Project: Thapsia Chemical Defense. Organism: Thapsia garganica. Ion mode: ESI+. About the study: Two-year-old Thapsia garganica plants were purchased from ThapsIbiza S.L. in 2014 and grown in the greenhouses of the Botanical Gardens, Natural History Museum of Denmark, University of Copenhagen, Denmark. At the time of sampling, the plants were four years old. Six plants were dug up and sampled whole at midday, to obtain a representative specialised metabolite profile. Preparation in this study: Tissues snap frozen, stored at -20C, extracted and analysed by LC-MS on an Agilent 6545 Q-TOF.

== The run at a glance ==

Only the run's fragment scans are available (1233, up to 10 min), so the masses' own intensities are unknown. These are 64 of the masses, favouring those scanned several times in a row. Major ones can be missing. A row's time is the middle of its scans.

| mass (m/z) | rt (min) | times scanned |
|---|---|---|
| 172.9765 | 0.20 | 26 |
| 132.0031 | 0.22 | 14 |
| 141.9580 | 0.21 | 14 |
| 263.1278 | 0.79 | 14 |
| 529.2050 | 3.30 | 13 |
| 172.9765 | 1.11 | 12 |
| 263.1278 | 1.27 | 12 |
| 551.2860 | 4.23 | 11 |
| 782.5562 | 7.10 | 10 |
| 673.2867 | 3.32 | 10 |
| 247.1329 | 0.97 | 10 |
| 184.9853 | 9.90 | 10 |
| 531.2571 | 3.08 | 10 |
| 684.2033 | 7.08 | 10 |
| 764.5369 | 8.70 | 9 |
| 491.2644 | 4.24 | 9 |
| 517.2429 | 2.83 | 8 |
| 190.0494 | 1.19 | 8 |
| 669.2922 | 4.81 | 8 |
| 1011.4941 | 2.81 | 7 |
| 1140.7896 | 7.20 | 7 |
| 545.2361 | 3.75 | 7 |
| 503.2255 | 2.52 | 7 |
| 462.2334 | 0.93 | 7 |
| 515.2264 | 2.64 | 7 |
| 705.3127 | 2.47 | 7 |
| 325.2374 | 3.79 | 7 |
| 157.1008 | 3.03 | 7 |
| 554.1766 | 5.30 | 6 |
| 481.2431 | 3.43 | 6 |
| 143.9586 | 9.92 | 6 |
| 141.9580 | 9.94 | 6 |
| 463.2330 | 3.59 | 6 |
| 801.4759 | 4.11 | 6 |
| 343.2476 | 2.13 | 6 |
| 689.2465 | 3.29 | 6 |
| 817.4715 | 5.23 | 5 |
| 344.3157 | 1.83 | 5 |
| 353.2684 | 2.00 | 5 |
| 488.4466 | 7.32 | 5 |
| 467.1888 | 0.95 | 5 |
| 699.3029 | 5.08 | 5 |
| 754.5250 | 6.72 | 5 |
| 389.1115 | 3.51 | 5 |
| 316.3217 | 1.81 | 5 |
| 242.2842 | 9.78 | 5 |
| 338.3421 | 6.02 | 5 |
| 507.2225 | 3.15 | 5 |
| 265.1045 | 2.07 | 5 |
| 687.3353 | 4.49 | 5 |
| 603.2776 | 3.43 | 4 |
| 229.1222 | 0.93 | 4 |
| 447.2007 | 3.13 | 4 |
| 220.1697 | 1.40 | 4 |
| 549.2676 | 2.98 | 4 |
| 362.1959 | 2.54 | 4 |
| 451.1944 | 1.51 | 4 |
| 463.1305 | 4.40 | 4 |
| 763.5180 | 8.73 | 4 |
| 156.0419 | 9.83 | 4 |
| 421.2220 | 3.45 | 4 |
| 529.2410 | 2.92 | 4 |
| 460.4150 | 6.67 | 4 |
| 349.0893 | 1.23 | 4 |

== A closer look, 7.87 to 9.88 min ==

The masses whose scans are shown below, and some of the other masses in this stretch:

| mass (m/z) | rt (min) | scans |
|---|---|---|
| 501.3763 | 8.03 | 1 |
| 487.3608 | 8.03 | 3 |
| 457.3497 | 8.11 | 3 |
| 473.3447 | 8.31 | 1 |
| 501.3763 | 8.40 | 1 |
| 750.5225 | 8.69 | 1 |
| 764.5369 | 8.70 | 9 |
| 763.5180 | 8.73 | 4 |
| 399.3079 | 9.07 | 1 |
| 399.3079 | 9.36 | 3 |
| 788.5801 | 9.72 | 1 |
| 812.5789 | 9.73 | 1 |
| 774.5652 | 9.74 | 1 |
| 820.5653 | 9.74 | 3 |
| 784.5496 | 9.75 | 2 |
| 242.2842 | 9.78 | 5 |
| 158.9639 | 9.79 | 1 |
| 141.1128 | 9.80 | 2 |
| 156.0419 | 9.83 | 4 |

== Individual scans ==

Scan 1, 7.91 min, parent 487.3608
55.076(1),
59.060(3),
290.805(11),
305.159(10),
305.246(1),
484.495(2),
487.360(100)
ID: Best ion formula, uncertain: C25H52NaO7+. A better scan would help confirm this.

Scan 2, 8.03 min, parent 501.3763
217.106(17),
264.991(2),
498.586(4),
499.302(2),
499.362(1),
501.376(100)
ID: [M+Na]+ of C26H54O7; a weak lead is 3,6,9,12,15,18-Hexaoxadotriacontan-1-ol, CCCCCCCCCCCCCCOCCOCCOCCOCCOCCOCCO or something close to it. A better scan would help confirm this.

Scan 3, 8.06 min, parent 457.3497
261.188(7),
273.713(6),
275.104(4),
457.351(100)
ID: Best ion formula, uncertain: C24H50NaO6+. A better scan would help confirm this.

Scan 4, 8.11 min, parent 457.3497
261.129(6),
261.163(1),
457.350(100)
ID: Best ion formula, uncertain: C24H50NaO6+. A better scan would help confirm this.
Ranked candidates for C24H50O6 [M+Na]+: CCCCCCCCCCCCCCOCCOCCOCCOCCOCCO (25%); not listed (75%)

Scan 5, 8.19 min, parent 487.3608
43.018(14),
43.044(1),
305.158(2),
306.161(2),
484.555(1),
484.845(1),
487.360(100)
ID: [M+Na]+ of C25H52O7; a weak lead is CCCCCCCCCCCCCOCCOCCOCCOCCOCCOCCO or something close to it. A better scan would help confirm this.

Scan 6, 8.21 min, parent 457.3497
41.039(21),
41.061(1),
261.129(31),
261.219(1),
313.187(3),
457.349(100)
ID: Fragments: 261.129 C10H22NaO6+, 41.039 C3H5+. Best ion formula, uncertain: C24H50NaO6+.
Ranked candidates for C24H50O6 [M+Na]+: CCCCCCCCCCCCCCOCCOCCOCCOCCOCCO (37%); not listed (63%)

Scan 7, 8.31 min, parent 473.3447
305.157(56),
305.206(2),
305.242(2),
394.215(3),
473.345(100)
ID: Ion C24H50NaO7+, likely [M+Na]+ of C24H50O7; structure open. Class: Organooxygen compounds.
Ranked candidates for C24H50O7 [M+Na]+: Hexaethylene glycol monododecyl ether, CCCCCCCCCCCCOCCOCCOCCOCCOCCOCCO (24%); CC(C)CC(C)CC(CC(C)C)OCCOCCOCCOCCOCCOCCO (7%); not listed (69%)

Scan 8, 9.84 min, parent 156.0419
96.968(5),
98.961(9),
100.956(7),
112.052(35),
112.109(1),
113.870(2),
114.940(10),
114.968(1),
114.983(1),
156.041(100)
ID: Ion C3H11NO4P+, likely [M+H]+ of C3H10NO4P; structure open.
Ranked candidates for C3H7O4P [M+NH4]+: Fosfomycin, CC1OC1P(=O)(O)O (10%); not listed (90%)

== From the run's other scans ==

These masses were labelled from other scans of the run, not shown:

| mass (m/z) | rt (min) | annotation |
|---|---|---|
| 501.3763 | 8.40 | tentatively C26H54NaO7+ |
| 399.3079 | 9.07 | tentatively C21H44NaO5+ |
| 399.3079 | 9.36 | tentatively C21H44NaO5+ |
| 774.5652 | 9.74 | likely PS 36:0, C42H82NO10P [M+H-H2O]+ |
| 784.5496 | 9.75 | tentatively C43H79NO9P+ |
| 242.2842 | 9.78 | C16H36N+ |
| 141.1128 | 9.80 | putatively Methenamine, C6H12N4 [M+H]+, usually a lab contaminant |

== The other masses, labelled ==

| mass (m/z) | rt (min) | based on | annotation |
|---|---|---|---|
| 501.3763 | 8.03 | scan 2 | tentatively 3,6,9,12,15,18-Hexaoxadotriacontan-1-ol or an isomer, C26H54O7 [M+Na]+, usually a lab contaminant |
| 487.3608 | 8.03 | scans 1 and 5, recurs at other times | tentatively CCCCCCCCCCCCCOCCOCCOCCOCCOCCOCCO or an isomer, C25H52O7 [M+Na]+, usually a lab contaminant (perhaps background, or a peak's tail) |
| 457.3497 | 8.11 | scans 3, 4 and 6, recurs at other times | tentatively C24H50NaO6+ (perhaps background, or a peak's tail) |
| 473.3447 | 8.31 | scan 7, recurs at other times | probably C24H50O7 [M+Na]+ (perhaps background, or a peak's tail) |
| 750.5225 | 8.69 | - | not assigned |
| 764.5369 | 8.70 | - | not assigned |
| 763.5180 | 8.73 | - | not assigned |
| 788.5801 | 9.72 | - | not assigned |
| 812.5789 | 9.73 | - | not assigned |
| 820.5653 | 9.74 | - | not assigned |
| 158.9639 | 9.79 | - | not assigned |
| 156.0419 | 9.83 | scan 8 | probably C3H10NO4P [M+H]+ |